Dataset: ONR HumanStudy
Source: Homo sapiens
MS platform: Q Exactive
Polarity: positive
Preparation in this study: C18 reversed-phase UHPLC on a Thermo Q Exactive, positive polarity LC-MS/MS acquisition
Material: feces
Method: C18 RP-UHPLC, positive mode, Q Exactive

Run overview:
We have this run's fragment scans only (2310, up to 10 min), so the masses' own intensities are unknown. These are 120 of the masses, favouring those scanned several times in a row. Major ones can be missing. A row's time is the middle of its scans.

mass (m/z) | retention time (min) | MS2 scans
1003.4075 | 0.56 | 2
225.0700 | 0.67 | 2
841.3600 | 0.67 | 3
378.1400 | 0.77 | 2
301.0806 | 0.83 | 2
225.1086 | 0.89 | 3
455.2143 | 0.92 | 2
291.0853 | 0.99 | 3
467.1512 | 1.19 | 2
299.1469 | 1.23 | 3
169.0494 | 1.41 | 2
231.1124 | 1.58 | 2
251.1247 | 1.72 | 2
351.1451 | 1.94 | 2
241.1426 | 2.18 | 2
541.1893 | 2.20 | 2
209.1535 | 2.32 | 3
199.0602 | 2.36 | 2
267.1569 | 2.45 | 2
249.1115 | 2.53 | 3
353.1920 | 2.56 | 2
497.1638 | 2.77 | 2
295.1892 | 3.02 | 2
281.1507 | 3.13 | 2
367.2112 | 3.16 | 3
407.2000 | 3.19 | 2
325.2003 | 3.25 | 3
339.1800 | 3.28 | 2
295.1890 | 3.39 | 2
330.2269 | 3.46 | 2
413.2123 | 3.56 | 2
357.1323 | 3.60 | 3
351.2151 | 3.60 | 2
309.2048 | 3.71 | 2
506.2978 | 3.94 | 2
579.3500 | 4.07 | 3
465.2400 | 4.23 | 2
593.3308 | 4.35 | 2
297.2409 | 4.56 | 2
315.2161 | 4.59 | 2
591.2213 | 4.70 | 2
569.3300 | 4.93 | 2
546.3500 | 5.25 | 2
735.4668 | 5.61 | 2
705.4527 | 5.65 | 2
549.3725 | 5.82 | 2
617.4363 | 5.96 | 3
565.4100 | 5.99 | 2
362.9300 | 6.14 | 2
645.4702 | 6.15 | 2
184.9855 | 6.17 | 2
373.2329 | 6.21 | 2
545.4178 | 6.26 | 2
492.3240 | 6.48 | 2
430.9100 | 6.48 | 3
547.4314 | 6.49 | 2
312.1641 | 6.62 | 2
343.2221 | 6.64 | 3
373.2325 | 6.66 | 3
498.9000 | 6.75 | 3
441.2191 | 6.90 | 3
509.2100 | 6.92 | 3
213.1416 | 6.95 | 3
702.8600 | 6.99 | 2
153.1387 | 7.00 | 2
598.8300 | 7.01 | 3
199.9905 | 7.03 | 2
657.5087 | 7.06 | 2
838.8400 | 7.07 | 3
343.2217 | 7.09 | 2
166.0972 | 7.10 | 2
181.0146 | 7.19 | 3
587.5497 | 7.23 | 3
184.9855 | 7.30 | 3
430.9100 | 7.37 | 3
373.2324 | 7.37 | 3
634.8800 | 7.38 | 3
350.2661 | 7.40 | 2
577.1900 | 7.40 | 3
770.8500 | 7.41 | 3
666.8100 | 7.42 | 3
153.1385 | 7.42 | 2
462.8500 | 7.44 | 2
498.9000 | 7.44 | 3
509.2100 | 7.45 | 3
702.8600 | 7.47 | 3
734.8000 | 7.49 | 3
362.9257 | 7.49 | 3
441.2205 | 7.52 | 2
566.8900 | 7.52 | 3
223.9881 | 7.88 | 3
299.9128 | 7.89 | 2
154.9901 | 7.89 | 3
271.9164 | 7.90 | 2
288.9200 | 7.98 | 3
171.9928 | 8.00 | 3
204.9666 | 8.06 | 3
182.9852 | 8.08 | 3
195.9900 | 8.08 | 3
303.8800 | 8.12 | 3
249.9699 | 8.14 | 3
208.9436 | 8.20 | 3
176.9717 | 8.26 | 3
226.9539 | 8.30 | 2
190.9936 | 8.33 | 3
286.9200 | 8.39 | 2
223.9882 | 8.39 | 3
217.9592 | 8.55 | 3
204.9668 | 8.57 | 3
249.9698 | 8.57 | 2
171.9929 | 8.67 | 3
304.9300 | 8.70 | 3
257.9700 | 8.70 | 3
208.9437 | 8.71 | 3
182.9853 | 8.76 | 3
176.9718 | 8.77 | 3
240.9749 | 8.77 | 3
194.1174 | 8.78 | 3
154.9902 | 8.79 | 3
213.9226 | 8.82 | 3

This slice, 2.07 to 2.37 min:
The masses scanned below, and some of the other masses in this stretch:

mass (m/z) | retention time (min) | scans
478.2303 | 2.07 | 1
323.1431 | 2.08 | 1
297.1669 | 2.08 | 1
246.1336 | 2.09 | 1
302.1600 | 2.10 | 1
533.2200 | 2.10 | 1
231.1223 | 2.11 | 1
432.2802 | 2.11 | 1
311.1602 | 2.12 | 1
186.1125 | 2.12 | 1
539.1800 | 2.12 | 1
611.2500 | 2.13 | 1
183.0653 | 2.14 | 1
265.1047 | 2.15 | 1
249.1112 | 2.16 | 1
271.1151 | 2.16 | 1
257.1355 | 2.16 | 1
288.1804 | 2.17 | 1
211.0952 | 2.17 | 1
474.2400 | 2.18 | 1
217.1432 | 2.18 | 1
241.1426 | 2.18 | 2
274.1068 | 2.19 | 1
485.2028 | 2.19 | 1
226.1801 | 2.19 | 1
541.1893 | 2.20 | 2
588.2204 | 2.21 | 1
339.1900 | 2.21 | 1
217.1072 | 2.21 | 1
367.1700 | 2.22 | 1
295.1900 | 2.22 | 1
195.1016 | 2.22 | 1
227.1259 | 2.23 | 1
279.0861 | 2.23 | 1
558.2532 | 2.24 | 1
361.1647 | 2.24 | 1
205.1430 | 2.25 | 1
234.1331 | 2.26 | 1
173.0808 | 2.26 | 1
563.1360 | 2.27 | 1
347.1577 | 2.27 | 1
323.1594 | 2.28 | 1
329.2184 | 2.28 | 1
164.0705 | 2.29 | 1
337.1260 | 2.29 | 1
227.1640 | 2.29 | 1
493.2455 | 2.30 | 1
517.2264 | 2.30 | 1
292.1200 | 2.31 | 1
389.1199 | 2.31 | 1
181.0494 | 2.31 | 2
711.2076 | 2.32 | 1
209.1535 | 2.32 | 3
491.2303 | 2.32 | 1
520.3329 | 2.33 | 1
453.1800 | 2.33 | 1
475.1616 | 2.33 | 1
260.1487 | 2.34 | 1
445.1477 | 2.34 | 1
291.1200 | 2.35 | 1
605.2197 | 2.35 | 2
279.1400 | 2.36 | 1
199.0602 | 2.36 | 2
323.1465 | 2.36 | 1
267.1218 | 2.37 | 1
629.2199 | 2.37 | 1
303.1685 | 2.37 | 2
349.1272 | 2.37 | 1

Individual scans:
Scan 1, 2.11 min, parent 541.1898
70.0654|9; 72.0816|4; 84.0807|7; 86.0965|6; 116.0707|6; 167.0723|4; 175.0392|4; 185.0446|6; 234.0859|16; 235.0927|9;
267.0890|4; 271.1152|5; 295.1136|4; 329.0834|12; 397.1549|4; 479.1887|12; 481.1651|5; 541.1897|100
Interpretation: Low-mass fragments fit 116.0707 C5H10NO2+, 86.0965 C5H12N+, 84.0807 C5H10N+, 72.0816 C4H10N+, 70.0654 C4H8N+. Ranked ion formulas (unconfirmed): C20H33N2O15+, score 0.08. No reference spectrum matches.

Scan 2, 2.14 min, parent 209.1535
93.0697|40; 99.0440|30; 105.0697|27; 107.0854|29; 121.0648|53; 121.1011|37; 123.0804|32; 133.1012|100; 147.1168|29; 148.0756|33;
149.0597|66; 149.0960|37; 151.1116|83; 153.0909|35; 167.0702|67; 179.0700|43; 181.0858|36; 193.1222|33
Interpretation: Ion C13H21O2+, likely [M+H]+ of C13H20O2; structure open. (p = 0.84).
Annotated peaks:
93.0697: C7H9+
99.0440: C5H7O2+
105.0697: C8H9+
107.0854: C8H11+
121.0648: C8H9O+ loss of C5H12O
121.1011: C9H13+ loss of C4H8O2
123.0804: C8H11O+ loss of C5H10O
133.1012: C10H13+ loss of C3H8O2
147.1168: C11H15+ loss of C2H6O2
149.0960: C10H13O+ loss of C3H8O
151.1116: C10H15O+ loss of C3H6O
153.0909: C9H13O2+ loss of C4H8
193.1222: C12H17O2+ loss of CH4

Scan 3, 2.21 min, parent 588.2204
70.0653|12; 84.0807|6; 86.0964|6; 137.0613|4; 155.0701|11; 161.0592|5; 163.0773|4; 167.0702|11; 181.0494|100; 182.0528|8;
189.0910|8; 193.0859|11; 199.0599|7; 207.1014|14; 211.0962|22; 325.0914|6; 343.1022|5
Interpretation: Low-mass fragments fit 86.0964 C5H12N+, 84.0807 C5H10N+, 70.0653 C4H8N+. Formula: undetermined. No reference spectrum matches.

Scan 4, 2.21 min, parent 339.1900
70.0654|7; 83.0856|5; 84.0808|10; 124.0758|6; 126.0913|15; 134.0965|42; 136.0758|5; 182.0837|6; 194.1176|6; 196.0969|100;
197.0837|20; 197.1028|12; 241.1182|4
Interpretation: Low-mass fragments fit 134.0965 C9H12N+, 84.0808 C5H10N+, 83.0856 C6H11+, 70.0654 C4H8N+. Formula: undetermined. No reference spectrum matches.

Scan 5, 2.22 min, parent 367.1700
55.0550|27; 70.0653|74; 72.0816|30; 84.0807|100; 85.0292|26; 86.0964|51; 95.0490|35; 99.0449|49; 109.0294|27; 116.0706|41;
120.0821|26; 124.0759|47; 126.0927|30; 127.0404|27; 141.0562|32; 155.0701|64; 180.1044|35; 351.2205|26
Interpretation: Low-mass fragments fit 116.0706 C5H10NO2+, 109.0294 C6H5O2+, 99.0449 C5H7O2+, 86.0964 C5H12N+, 85.0292 C4H5O2+, 84.0807 C5H10N+, 72.0816 C4H10N+, 70.0653 C4H8N+, 55.0550 C4H7+. Formula: undetermined. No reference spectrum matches.

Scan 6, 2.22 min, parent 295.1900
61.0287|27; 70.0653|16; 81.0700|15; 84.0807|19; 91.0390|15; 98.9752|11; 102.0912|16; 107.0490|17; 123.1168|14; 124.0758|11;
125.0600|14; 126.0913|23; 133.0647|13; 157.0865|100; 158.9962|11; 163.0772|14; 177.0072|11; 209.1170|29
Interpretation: Low-mass fragments fit 157.0865 C8H13O3+, 123.1168 C9H15+, 91.0390 C3H7O3+, 84.0807 C5H10N+, 81.0700 C6H9+, 70.0653 C4H8N+, 61.0287 C2H5O2+. Formula: undetermined. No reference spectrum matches.

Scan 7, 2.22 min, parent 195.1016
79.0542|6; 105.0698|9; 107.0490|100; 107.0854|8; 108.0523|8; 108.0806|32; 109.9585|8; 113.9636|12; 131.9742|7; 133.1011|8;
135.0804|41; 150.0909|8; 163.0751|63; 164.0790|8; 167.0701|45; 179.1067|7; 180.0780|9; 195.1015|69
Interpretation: The ion is C11H15O3+. (p = 1.00).
Annotated peaks:
79.0542: C6H7+
105.0698: C8H9+ loss of C3H6O3
107.0490: C7H7O+ loss of C4H8O2
107.0854: C8H11+ loss of C3H4O3
133.1011: C10H13+ loss of CH2O3
135.0804: C9H11O+ loss of C2H4O2
163.0751: C10H11O2+ loss of CH4O
167.0701: C9H11O3+ loss of C2H4
195.1015: C11H15O3+ (precursor)

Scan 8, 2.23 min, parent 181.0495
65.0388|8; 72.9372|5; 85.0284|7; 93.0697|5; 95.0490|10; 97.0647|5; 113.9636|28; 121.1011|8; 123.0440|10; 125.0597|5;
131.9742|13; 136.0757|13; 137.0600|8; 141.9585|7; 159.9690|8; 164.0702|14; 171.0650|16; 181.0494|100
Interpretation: The ion is C9H9O4+.

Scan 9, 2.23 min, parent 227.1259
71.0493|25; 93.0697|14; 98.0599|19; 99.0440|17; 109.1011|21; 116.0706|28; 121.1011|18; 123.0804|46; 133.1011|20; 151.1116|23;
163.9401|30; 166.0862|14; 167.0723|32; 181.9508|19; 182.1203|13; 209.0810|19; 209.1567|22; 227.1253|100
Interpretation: The ion is C10H20NaO4+. Another ion of the same compound would help confirm this.

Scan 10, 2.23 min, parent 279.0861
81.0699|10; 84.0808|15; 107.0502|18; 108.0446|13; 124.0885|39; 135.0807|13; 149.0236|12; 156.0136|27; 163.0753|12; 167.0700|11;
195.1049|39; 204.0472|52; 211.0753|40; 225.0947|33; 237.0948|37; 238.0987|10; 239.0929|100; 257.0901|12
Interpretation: Low-mass fragments fit 107.0502 C7H7O+, 84.0808 C5H10N+, 81.0699 C6H9+. Formula: undetermined. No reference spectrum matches.

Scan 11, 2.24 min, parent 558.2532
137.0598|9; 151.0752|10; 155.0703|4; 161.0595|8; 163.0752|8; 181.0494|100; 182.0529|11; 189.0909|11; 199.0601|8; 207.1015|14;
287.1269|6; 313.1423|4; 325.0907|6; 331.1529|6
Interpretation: Ion C26H40NO12+, likely [M+NH4]+ of C26H36O12; structure open. (p = 0.96).
Annotated peaks:
137.0598: C8H9O2+
151.0752: C9H11O2+
155.0703: C8H11O3+
161.0595: C10H9O2+
163.0752: C10H11O2+
181.0494: C9H9O4+
189.0909: C12H13O2+
199.0601: C9H11O5+
207.1015: C12H15O3+
287.1269: C17H19O4+
325.0907: C15H17O8+
331.1529: C19H23O5+

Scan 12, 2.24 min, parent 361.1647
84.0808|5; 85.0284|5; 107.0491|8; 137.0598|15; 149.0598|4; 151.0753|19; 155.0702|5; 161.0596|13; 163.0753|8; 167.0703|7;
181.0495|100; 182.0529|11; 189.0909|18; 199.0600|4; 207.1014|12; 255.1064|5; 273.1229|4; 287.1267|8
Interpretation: Ion C20H25O6+, likely [M+H]+ of C20H24O6; structure open. (p = 0.95).
Annotated peaks:
85.0284: C4H5O2+
107.0491: C7H7O+
137.0598: C8H9O2+
149.0598: C9H9O2+
151.0753: C9H11O2+
155.0702: C8H11O3+
161.0596: C10H9O2+
163.0753: C10H11O2+
167.0703: C9H11O3+
181.0495: C9H9O4+
189.0909: C12H13O2+
199.0600: C9H11O5+
207.1014: C12H15O3+
287.1267: C17H19O4+ loss of C3H6O2

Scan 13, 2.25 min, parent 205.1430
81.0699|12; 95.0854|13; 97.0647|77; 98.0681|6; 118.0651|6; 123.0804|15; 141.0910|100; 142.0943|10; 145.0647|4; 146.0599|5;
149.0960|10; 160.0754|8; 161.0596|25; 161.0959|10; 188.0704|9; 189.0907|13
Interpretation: Ion C10H21O4+, likely [M+H]+ of C10H20O4; structure open. (p = 0.94).
Annotated peaks:
81.0699: C6H9+
95.0854: C7H11+
97.0647: C6H9O+
123.0804: C8H11O+
141.0910: C8H13O2+

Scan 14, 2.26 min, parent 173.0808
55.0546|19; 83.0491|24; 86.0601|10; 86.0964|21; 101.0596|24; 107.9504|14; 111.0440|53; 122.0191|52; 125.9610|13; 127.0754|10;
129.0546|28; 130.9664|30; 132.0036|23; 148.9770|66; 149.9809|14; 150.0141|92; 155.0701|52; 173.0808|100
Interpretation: Losses from the precursor: H2O to 155.0701, CH2O2 to 127.0754. Low-mass fragments fit 55.0546 C4H7+. Formula: undetermined. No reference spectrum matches.

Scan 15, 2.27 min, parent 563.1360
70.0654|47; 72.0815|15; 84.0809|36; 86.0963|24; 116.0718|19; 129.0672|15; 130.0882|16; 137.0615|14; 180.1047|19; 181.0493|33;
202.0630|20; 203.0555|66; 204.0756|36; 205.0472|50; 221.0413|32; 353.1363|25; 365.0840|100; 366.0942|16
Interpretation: Low-mass fragments fit 86.0963 C5H12N+, 84.0809 C5H10N+, 72.0815 C4H10N+, 70.0654 C4H8N+. Formula: undetermined. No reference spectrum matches.

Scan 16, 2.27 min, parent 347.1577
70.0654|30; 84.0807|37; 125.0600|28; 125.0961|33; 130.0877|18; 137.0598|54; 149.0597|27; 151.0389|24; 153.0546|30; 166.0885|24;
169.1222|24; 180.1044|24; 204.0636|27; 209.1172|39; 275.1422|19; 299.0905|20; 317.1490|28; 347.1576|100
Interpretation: Tentative composition C18H23N2O5+. This scan alone may not settle the call. (p = 0.74).
Annotated peaks:
70.0654: C4H8N+
84.0807: C5H10N+
125.0600: C7H9O2+
137.0598: C8H9O2+
149.0597: C9H9O2+
151.0389: C8H7O3+
153.0546: C8H9O3+
169.1222: C10H17O2+
209.1172: C12H17O3+
317.1490: C17H21N2O4+ loss of CH2O
347.1576: C18H23N2O5+ (precursor)

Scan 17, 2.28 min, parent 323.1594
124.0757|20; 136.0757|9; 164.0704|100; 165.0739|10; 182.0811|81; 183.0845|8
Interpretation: Tentative composition C16H23N2O5+. (p = 0.51).
Annotated peaks:
124.0757: C7H10NO+
136.0757: C8H10NO+
164.0704: C9H10NO2+
182.0811: C9H12NO3+

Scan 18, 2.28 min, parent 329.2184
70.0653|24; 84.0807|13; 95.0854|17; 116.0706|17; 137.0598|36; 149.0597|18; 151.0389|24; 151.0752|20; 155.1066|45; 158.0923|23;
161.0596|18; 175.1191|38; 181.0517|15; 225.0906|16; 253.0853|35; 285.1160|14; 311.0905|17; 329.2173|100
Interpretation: Tentative composition C15H29N4O4+. This scan alone may not settle the call. (p = 0.82).
Annotated peaks:
70.0653: C4H8N+
84.0807: C5H10N+
95.0854: C7H11+
116.0706: C5H10NO2+
137.0598: C8H9O2+
149.0597: C9H9O2+
151.0389: C8H7O3+
151.0752: C9H11O2+
155.1066: C9H15O2+
158.0923: C6H12N3O2+
161.0596: C10H9O2+
175.1191: C6H15N4O2+
329.2173: C15H29N4O4+ (precursor)

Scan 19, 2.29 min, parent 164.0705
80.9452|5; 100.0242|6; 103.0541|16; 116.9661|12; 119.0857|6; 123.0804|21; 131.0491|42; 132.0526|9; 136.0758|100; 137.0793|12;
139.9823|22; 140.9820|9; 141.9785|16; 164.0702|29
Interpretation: The ion is C9H10NO2+. Another ion of the same compound would help confirm this.

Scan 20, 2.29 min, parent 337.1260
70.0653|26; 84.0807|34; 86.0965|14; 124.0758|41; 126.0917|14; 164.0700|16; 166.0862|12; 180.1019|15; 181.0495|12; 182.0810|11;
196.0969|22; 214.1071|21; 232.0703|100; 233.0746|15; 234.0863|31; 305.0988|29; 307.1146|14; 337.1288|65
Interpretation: Losses from the precursor: CH2O to 307.1146, CH4O to 305.0988. Low-mass fragments fit 126.0917 C7H12NO+, 86.0965 C5H12N+, 84.0807 C5H10N+, 70.0653 C4H8N+. Formula: undetermined. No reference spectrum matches.

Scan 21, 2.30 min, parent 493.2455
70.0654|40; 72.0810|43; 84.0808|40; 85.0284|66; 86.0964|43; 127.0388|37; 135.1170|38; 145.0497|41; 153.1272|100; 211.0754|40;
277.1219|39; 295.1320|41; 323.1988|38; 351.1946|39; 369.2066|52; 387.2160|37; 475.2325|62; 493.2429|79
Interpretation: Low-mass fragments fit 135.1170 C10H15+, 86.0964 C5H12N+, 85.0284 C4H5O2+, 84.0808 C5H10N+, 72.0810 C4H10N+, 70.0654 C4H8N+. Ranked ion formulas (unconfirmed): C27H33N4O5+, score 0.09. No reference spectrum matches.

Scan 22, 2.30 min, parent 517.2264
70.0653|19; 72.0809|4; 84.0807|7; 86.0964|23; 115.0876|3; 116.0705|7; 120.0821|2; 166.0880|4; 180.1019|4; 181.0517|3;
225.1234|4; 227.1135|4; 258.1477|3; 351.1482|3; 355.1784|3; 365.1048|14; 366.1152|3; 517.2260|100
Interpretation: Low-mass fragments fit 116.0705 C5H10NO2+, 115.0876 C5H11N2O+, 86.0964 C5H12N+, 84.0807 C5H10N+, 72.0809 C4H10N+, 70.0653 C4H8N+. Formula: undetermined. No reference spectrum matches.

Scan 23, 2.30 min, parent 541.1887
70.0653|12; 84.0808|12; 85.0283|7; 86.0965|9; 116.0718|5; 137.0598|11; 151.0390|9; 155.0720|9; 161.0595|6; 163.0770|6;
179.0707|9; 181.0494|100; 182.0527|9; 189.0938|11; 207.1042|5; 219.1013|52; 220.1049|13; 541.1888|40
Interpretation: Low-mass fragments fit 86.0965 C5H12N+, 85.0283 C4H5O2+, 84.0808 C5H10N+, 70.0653 C4H8N+. Formula: undetermined. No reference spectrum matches.

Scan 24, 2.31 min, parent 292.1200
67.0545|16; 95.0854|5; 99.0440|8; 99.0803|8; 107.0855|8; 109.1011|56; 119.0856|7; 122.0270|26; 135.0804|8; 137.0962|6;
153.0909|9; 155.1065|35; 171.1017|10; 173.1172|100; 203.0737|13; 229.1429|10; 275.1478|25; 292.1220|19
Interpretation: Ranked ion formulas (unconfirmed): C12H22NO5S+, score 0.51. Top candidate: [M+H]+ of C12H21NO5S. If C12H22NO5S+: assigned product ions: 229.1429 C12H21O4+, 203.0737 C9H15O3S+, 173.1172 C9H17O3+, 171.1017 C9H15O3+, 155.1065 C9H15O2+, 153.0909 C9H13O2+, 137.0962 C9H13O+, 135.0804 C9H11O+, 122.0270 C3H8NO2S+, 119.0856 C9H11+, 109.1011 C8H13+, 107.0855 C8H11+, 99.0803 C6H11O+, 99.0440 C5H7O2+, 95.0854 C7H11+, 67.0545 C5H7+. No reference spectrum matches.

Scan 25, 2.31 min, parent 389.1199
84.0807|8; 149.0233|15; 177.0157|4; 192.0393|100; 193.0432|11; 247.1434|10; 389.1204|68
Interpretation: Ion C18H22NaO8+, likely [M+Na]+ of C18H22O8; structure open. (p = 0.92).
Annotated peaks:
149.0233: C8H5O3+
177.0157: C7H6NaO4+
192.0393: C8H9NaO4+•
389.1204: C18H22NaO8+ (precursor)

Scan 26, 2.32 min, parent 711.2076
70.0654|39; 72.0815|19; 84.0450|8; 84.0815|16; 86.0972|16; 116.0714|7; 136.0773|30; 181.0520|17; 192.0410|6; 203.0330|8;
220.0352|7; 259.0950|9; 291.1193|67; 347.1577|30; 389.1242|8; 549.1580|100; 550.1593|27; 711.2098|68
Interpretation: Losses from the precursor: C6H10O5 to 549.1580. Low-mass fragments fit 116.0714 C5H10NO2+, 86.0972 C5H12N+, 84.0815 C5H10N+, 84.0450 C4H6NO+, 72.0815 C4H10N+, 70.0654 C4H8N+. Formula: undetermined. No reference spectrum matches.

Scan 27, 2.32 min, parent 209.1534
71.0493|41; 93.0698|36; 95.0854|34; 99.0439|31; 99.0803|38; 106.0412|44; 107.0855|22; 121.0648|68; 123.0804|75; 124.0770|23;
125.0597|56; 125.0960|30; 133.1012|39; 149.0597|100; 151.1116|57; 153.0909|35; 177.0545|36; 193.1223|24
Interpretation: Ion C13H21O2+, likely [M+H]+ of C13H20O2; structure open. (p = 0.85).
Annotated peaks:
71.0493: C4H7O+
93.0698: C7H9+
95.0854: C7H11+
99.0439: C5H7O2+
99.0803: C6H11O+
106.0412: C7H6O+•
107.0855: C8H11+
121.0648: C8H9O+ loss of C5H12O
123.0804: C8H11O+ loss of C5H10O
125.0597: C7H9O2+ loss of C6H12
133.1012: C10H13+ loss of C3H8O2
151.1116: C10H15O+ loss of C3H6O
153.0909: C9H13O2+ loss of C4H8
193.1223: C12H17O2+ loss of CH4
Chance of each structure for C13H20O2 [M+H]+:
CC(=O)C=CC12OC1(C)CCCC2(C)C 0.17
something else 0.83

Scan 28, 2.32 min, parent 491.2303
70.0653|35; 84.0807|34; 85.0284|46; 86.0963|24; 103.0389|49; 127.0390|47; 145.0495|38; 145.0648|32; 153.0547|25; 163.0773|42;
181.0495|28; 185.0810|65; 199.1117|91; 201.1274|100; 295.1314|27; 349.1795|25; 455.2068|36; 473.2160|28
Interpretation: Low-mass fragments fit 103.0389 C4H7O3+, 86.0963 C5H12N+, 85.0284 C4H5O2+, 84.0807 C5H10N+, 70.0653 C4H8N+. Formula: undetermined. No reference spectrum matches.

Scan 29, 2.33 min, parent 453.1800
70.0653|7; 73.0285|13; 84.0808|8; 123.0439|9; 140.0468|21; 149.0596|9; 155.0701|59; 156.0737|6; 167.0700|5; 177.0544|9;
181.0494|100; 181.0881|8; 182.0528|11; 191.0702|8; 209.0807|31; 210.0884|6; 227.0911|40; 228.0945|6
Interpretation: Low-mass fragments fit 84.0808 C5H10N+, 73.0285 C3H5O2+, 70.0653 C4H8N+. Formula: undetermined. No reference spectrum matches.

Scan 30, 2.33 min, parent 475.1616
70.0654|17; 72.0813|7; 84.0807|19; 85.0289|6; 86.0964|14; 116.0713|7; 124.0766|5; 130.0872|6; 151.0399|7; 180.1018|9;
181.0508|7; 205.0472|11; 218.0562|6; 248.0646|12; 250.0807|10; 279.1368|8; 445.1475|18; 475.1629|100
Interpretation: Low-mass fragments fit 130.0872 C6H12NO2+, 124.0766 C7H10NO+, 116.0713 C5H10NO2+, 86.0964 C5H12N+, 85.0289 C4H5O2+, 84.0807 C5H10N+, 72.0813 C4H10N+, 70.0654 C4H8N+. Formula: undetermined. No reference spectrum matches.

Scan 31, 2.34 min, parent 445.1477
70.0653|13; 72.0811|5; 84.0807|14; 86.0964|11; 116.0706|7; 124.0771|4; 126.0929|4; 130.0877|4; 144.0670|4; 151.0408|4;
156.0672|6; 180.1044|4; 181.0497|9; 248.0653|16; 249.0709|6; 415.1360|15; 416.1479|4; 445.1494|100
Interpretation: Losses from the precursor: CH2O to 415.1360. Low-mass fragments fit 116.0706 C5H10NO2+, 86.0964 C5H12N+, 84.0807 C5H10N+, 72.0811 C4H10N+, 70.0653 C4H8N+. Formula: undetermined. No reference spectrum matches.

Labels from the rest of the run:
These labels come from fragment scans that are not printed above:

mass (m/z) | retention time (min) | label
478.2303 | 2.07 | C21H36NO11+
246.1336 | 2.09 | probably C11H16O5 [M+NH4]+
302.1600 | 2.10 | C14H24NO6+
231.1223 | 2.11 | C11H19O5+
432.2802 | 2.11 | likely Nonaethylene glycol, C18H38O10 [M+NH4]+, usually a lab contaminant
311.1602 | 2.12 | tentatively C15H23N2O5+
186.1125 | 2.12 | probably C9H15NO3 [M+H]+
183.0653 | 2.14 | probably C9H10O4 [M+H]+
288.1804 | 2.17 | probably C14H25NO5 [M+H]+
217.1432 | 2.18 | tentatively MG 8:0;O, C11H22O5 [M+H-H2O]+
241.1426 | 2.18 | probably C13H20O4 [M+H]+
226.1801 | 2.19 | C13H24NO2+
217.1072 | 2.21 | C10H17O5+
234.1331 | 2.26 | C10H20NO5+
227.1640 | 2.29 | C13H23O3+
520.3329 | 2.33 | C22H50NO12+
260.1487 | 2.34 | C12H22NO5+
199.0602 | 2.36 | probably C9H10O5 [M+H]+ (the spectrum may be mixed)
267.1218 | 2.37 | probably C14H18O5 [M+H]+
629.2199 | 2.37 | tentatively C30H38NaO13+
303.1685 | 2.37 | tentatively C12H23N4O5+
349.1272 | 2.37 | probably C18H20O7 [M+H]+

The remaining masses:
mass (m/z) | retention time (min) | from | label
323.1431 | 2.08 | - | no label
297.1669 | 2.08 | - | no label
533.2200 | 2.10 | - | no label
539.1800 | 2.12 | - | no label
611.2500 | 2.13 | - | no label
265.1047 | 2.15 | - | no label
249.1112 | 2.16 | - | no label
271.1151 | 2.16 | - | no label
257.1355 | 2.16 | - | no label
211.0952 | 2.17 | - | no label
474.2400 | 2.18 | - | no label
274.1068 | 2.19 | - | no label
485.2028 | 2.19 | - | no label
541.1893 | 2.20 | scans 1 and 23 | no label
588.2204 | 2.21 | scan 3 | no label
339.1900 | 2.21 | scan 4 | no label
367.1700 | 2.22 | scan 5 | no label
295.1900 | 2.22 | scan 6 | no label
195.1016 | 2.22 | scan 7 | C11H15O3+
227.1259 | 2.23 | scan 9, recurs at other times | probably C10H20NaO4+ (perhaps background, or a peak's tail)
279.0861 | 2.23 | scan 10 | no label
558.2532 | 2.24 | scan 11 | probably C26H36O12 [M+NH4]+
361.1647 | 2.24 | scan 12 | probably C20H24O6 [M+H]+
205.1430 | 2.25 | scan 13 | probably C10H20O4 [M+H]+
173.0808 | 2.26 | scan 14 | no label
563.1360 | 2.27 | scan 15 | no label
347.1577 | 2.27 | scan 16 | tentatively C18H23N2O5+
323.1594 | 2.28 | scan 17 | tentatively C16H23N2O5+
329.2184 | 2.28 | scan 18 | tentatively C15H29N4O4+
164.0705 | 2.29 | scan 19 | probably C9H10NO2+
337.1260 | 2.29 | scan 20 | no label
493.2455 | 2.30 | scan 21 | no label
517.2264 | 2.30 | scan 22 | no label
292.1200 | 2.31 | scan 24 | no label
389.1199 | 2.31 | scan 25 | probably C18H22O8 [M+Na]+
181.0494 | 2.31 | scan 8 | probably C9H9O4+
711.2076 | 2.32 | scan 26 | no label
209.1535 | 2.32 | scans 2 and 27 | probably C13H20O2 [M+H]+
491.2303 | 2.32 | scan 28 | no label
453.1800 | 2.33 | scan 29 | no label
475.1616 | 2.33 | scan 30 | no label
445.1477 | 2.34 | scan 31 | no label
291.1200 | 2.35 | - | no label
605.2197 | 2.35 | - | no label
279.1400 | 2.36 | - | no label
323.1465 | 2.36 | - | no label